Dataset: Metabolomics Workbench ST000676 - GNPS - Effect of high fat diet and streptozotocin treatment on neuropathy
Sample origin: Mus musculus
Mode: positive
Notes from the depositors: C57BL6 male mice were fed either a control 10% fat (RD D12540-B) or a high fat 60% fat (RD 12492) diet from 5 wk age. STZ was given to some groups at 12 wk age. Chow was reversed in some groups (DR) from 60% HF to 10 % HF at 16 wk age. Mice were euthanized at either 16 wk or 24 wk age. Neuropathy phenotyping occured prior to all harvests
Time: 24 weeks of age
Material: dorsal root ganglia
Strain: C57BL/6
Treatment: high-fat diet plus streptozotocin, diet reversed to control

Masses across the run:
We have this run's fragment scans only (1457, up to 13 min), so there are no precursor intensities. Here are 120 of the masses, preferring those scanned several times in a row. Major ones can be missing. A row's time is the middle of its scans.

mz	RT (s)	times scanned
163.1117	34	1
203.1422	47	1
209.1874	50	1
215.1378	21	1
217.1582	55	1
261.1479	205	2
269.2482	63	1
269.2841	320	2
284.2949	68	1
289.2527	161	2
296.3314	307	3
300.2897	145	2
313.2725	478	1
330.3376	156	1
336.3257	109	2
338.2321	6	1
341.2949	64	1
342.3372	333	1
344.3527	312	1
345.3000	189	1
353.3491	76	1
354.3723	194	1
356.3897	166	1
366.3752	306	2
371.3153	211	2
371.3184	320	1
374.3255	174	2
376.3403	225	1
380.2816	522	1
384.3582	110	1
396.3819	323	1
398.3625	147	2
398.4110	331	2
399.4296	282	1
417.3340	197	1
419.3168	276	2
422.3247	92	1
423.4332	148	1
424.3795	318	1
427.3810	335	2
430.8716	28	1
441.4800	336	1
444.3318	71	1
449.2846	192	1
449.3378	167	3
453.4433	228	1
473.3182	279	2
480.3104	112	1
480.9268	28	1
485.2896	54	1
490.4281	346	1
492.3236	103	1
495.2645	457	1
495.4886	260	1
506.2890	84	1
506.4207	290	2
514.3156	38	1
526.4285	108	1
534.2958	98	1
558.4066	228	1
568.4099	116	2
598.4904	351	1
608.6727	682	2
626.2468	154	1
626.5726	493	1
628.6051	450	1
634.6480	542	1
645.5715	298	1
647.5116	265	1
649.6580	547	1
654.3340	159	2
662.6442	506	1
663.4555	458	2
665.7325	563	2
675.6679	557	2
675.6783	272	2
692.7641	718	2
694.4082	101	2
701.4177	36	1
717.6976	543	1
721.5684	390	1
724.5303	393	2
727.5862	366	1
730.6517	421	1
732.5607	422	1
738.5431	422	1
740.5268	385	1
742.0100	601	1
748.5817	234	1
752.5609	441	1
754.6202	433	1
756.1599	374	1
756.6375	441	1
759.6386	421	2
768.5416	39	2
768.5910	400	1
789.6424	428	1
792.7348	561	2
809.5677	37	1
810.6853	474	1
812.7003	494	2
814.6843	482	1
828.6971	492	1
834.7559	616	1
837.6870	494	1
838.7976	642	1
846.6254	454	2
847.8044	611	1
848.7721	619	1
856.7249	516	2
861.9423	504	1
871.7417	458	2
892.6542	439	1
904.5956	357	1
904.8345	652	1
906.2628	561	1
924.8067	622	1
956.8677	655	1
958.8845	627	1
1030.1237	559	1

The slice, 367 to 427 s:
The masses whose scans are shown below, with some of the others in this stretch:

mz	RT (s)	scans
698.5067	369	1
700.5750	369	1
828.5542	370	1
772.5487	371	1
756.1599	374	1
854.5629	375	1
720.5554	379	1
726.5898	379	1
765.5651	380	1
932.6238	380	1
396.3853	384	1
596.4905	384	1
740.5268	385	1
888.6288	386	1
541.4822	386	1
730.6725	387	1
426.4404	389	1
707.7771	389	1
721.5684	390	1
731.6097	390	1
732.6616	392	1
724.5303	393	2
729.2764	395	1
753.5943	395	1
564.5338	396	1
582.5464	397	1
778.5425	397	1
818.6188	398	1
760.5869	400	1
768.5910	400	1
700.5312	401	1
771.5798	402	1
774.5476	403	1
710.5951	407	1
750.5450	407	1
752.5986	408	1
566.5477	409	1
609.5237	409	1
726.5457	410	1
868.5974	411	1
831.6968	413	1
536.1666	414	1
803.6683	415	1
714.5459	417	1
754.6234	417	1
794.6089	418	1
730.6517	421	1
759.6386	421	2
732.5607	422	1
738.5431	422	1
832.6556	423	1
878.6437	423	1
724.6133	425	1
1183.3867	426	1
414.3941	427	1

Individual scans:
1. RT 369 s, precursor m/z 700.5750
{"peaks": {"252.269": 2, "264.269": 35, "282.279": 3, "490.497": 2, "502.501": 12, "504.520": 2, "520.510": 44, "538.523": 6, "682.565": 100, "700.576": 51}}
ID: [M+H]+ of HexCer 18:1;O2/16:0, C40H77NO8 (rule-based lipid annotation).
Fragment ions:
- 264.269: C18H34N+
- 520.510: C34H66NO2+
- 700.576: C40H78NO8+ precursor

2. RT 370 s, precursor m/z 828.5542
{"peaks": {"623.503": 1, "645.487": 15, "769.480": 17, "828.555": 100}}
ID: Likely formula C46H80NO8P ([M+Na]+, ion C46H80NNaO8P+). Class: Glycerophospholipids.
Fragment ions:
- 769.480: C43H71NaO8P+ (C3H9N lost)
- 828.555: C46H80NNaO8P+ precursor

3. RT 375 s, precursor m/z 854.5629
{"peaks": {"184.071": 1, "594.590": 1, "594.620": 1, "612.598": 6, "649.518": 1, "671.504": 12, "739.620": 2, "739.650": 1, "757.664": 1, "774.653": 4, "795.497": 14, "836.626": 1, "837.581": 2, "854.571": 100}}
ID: Likely formula C48H82NO8P ([M+Na]+, ion C48H82NNaO8P+). Class: Glycerophospholipids. A better scan would help confirm this.
Fragment ions:
- 795.497: C45H73NaO8P+ (C3H9N lost)
- 854.571: C48H82NNaO8P+ precursor

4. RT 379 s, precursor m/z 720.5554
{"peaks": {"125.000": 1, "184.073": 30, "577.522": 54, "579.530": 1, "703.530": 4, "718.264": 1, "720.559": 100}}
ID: Level 3: PC 31:0 | C39H78NO8P | [M+H]+.
Fragment ions:
- 184.073: C5H15NO4P+
- 703.530: C39H76O8P+ (NH3 lost)
- 720.559: C39H79NO8P+ precursor

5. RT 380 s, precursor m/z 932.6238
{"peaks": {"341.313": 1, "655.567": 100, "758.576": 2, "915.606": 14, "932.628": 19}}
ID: Likely formula C49H87O13P ([M+NH4]+, ion C49H91NO13P+). Class: Glycerophospholipids.
Fragment ions:
- 655.567: C43H75O4+
- 932.628: C49H91NO13P+ precursor

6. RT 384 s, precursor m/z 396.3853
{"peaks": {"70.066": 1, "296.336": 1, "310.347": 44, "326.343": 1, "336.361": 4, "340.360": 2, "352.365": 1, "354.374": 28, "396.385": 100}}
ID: Composition C25H50NO2+; not identified further.
Fragment ions:
- 310.347: C21H44N+ (C4H6O2 lost)
- 336.361: C23H46N+ (C2H4O2 lost)
- 354.374: C23H48NO+ (C2H2O lost)
- 396.385: C25H50NO2+ precursor

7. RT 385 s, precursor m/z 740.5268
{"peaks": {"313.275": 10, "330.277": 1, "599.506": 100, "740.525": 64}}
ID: Composition C41H75NO8P+; not identified further. Class: Glycerophospholipids.
Fragment ions:
- 313.275: C19H37O3+
- 599.506: C39H67O4+
- 740.525: C41H75NO8P+ precursor

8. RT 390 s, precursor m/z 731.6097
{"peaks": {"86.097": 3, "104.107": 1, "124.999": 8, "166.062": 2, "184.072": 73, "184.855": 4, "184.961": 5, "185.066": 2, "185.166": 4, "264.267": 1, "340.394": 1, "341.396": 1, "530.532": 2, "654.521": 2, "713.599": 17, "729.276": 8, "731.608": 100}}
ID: SM 36:1;O2, C41H83N2O6P, [M+H]+; sphingomyelin by its class-specific fragments.
Fragment ions:
- 86.097: C5H12N+
- 124.999: C2H6O4P+
- 184.072: C5H15NO4P+
- 731.608: C41H84N2O6P+ precursor

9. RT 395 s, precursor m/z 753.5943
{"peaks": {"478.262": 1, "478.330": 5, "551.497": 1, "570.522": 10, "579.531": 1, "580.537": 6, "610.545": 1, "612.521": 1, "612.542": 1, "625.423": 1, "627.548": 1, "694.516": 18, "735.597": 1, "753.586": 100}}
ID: Lipid SM 36:1;O2 (C41H83N2O6P, [M+Na]+); chains and positions are not fixed.
Fragment ions:
- 478.330: C24H49NO6P+
- 694.516: C38H74NNaO6P+ (C3H9N lost)
- 753.586: C41H83N2NaO6P+ precursor

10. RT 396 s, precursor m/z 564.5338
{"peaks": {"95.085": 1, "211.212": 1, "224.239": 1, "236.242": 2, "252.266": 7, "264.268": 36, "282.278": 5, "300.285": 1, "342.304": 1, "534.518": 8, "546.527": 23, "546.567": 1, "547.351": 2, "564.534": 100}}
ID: ceramide; Cer 18:1;O2/18:1; C36H69NO3; [M+H]+.
Fragment ions:
- 264.268: C18H34N+
- 282.278: C18H36NO+
- 564.534: C36H70NO3+ precursor

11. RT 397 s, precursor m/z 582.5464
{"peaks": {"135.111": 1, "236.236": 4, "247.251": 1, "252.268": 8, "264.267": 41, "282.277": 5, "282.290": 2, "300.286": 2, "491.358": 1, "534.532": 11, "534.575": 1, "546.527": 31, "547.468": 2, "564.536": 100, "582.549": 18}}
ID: Lipid Cer 36:1;O3 (C36H71NO4, [M+H]+); chains and positions are not fixed.
Fragment ions:
- 252.268: C17H34N+
- 264.267: C18H34N+
- 282.277: C18H36NO+
- 546.527: C36H68NO2+ (2 H2O lost)
- 564.536: C36H70NO3+ (H2O lost)
- 582.549: C36H72NO4+ precursor

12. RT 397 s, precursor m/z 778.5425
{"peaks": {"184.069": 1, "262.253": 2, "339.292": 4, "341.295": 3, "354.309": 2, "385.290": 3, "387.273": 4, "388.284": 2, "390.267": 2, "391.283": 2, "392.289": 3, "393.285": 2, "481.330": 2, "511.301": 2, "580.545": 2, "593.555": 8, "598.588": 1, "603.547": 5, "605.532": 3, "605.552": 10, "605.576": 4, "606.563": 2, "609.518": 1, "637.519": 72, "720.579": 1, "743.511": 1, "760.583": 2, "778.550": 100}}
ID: Fragments are those of a phosphatidylethanolamine. Mass fits PE 39:6, C44H76NO8P, as [M+H]+.
Fragment ions:
- 385.290: C29H37+
- 593.555: C41H71NO+•
- 603.547: C43H71O+
- 637.519: C42H69O4+

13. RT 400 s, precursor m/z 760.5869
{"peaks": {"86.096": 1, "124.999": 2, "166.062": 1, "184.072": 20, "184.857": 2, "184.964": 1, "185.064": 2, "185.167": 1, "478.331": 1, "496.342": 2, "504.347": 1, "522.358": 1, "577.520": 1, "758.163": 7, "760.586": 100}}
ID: Lipid: PC 34:1 (C42H82NO8P, [M+H]+).
Fragment ions:
- 86.096: C5H12N+
- 124.999: C2H6O4P+
- 496.342: C24H51NO7P+
- 760.586: C42H83NO8P+ precursor

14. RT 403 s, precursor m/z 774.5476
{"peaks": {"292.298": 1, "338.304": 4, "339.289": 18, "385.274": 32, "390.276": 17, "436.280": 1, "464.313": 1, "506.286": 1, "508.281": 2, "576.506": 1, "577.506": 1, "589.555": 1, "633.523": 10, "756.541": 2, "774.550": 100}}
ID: Losses from the precursor: C2H8NO4P to 633.523. Formula: undetermined. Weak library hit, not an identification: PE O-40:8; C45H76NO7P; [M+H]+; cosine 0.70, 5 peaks. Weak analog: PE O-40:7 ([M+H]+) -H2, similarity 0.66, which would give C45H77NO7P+.

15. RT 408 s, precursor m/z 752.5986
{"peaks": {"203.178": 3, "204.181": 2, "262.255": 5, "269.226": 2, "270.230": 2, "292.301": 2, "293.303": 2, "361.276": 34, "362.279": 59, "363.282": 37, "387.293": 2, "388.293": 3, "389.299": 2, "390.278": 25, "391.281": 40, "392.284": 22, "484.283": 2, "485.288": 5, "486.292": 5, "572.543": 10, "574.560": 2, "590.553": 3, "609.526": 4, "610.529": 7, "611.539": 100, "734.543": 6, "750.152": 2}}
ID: Tentatively the lipid HexCer 36:0;O2 (C42H83NO8, [M+Na]+). A better scan would help confirm this.
Fragment ions:
- 361.276: C26H35N+•
- 609.526: C41H69O3+

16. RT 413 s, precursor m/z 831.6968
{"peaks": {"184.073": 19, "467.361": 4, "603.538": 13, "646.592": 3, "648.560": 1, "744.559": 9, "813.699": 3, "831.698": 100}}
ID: Ion formula probably C47H96N2O7P+.
Fragment ions:
- 184.073: C5H15NO4P+
- 467.361: C23H52N2O5P+
- 646.592: C38H81NO4P+
- 831.698: C47H96N2O7P+ precursor

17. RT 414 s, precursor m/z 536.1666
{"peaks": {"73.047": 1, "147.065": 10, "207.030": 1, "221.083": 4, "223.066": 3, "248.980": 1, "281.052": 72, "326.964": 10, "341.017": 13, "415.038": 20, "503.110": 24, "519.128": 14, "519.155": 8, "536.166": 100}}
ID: Reads as siloxane background ion.

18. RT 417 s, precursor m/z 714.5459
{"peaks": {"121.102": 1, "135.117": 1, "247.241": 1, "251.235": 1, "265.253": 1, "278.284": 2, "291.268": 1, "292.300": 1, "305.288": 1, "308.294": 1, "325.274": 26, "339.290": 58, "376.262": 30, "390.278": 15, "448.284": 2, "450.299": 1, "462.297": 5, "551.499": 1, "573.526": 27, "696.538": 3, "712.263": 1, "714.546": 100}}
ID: Ion formula probably C40H77NO7P+.
Fragment ions:
- 325.274: C20H37O3+
- 339.290: C21H39O3+
- 462.297: C23H45NO6P+
- 573.526: C38H69O3+
- 714.546: C40H77NO7P+ precursor

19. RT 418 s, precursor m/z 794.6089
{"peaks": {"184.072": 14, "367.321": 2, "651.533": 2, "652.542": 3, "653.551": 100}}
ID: Tentatively the lipid PC O-38:5 (C46H84NO7P, [M+H]+).
Fragment ions:
- 184.072: C5H15NO4P+

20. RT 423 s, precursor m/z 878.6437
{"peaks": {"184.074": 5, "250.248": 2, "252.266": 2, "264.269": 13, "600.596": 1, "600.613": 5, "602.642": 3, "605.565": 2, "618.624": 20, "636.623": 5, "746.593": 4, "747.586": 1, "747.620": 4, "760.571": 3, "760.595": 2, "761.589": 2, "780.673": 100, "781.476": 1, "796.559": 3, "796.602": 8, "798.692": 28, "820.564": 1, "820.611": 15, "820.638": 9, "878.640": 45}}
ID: Tentatively the lipid SHexCer 41:1;O2 (C47H91NO11S, [M+H]+).
Fragment ions:
- 264.269: C18H34N+
- 780.673: C47H90NO7+ (H2O4S lost)
- 878.640: C47H92NO11S+ precursor

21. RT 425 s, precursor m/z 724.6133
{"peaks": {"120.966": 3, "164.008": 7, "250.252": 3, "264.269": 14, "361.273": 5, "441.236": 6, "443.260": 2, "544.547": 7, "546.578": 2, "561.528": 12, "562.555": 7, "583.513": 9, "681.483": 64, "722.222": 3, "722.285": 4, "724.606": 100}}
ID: Composition C43H82NO7+; not identified further.

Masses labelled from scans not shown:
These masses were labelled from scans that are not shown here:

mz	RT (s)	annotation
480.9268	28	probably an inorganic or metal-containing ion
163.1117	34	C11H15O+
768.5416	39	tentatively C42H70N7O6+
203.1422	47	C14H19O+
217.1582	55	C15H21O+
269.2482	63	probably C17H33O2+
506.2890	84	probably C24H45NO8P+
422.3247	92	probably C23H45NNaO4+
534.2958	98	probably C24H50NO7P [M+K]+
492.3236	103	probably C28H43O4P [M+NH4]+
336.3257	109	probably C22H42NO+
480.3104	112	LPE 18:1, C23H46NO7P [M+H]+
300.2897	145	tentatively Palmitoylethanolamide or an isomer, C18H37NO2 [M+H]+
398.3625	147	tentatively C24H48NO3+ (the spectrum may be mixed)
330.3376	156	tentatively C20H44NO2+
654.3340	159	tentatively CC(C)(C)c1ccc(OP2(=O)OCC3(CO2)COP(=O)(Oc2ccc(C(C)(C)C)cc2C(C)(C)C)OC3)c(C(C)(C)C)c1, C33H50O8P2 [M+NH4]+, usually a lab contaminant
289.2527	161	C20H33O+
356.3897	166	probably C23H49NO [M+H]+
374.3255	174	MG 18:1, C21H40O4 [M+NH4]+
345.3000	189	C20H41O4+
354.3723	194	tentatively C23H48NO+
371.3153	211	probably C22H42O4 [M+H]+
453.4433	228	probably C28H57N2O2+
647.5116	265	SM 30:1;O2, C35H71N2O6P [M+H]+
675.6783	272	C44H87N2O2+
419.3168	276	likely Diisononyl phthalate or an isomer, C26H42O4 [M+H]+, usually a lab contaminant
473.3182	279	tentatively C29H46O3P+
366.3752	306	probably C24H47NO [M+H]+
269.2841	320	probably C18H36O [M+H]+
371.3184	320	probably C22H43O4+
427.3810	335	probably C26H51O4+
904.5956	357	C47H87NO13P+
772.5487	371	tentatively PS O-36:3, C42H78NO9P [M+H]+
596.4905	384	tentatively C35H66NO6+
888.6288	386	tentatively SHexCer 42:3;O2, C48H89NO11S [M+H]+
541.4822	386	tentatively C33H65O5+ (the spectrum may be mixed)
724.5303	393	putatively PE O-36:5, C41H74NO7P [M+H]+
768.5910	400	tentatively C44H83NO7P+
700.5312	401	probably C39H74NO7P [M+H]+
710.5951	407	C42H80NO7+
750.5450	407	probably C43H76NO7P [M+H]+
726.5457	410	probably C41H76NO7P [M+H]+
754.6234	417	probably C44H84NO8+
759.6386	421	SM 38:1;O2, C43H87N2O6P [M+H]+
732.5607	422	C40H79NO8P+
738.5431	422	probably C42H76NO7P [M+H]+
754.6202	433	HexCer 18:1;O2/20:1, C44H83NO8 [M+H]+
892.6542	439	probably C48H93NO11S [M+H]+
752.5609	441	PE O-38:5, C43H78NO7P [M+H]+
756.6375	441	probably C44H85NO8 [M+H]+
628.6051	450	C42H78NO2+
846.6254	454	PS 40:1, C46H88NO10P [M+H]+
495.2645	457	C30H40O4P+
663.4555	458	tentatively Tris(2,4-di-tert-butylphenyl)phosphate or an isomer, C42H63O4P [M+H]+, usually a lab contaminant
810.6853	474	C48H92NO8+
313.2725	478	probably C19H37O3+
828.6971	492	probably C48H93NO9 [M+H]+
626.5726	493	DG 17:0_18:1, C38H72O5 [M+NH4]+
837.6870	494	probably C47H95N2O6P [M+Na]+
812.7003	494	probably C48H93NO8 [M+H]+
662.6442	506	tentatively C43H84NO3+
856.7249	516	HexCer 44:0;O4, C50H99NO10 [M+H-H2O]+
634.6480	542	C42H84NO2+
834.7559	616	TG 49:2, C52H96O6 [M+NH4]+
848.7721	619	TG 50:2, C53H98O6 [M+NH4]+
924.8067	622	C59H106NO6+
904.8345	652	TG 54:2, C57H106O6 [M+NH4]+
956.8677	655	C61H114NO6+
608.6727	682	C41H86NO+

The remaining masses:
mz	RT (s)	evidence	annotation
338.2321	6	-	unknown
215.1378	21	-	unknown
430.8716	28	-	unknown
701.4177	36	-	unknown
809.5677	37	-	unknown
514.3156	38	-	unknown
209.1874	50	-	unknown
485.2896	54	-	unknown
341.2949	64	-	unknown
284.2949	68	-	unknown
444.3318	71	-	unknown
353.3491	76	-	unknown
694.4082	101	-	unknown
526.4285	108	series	likely an ethoxylated polymer, one of a series with steps of C2H4O
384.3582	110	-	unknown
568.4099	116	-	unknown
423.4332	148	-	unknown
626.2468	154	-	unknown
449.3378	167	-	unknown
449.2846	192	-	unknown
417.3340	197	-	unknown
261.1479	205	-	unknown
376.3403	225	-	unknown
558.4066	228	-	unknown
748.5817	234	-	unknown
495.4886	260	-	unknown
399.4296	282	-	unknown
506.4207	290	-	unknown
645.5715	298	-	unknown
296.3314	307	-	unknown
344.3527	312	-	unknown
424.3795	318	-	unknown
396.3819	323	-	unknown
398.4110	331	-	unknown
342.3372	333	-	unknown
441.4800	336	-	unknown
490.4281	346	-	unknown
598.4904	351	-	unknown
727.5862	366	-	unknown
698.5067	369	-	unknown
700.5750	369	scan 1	HexCer 18:1;O2/16:0, C40H77NO8 [M+H]+
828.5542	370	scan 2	probably C46H80NO8P [M+Na]+
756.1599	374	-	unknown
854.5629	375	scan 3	probably C48H82NO8P [M+Na]+
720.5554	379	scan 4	PC 31:0, C39H78NO8P [M+H]+
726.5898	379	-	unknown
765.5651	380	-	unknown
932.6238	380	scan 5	probably C49H87O13P [M+NH4]+
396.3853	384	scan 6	C25H50NO2+
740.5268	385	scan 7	C41H75NO8P+
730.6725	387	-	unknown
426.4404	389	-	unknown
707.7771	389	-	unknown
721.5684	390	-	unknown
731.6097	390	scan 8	SM 36:1;O2, C41H83N2O6P [M+H]+
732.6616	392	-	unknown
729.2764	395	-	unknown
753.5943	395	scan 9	SM 36:1;O2, C41H83N2O6P [M+Na]+
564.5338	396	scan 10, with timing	Cer 18:1;O2/18:1, C36H69NO3 [M+H]+, though it may just be [M+H-H2O]+ of the molecule that gives 582.5464 (Cer 36:1;O3)
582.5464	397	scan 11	Cer 36:1;O3, C36H71NO4 [M+H]+
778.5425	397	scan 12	PE 39:6, C44H76NO8P [M+H]+
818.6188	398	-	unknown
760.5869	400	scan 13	PC 34:1, C42H82NO8P [M+H]+
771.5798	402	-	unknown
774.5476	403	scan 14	unknown
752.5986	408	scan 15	tentatively HexCer 36:0;O2, C42H83NO8 [M+Na]+
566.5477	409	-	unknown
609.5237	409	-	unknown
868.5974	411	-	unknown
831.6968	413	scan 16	tentatively C47H96N2O7P+
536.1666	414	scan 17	probably a siloxane background ion
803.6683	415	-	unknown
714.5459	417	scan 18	tentatively C40H77NO7P+
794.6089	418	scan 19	tentatively PC O-38:5, C46H84NO7P [M+H]+
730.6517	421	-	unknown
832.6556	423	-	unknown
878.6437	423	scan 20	tentatively SHexCer 41:1;O2, C47H91NO11S [M+H]+
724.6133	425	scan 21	probably C43H82NO7+
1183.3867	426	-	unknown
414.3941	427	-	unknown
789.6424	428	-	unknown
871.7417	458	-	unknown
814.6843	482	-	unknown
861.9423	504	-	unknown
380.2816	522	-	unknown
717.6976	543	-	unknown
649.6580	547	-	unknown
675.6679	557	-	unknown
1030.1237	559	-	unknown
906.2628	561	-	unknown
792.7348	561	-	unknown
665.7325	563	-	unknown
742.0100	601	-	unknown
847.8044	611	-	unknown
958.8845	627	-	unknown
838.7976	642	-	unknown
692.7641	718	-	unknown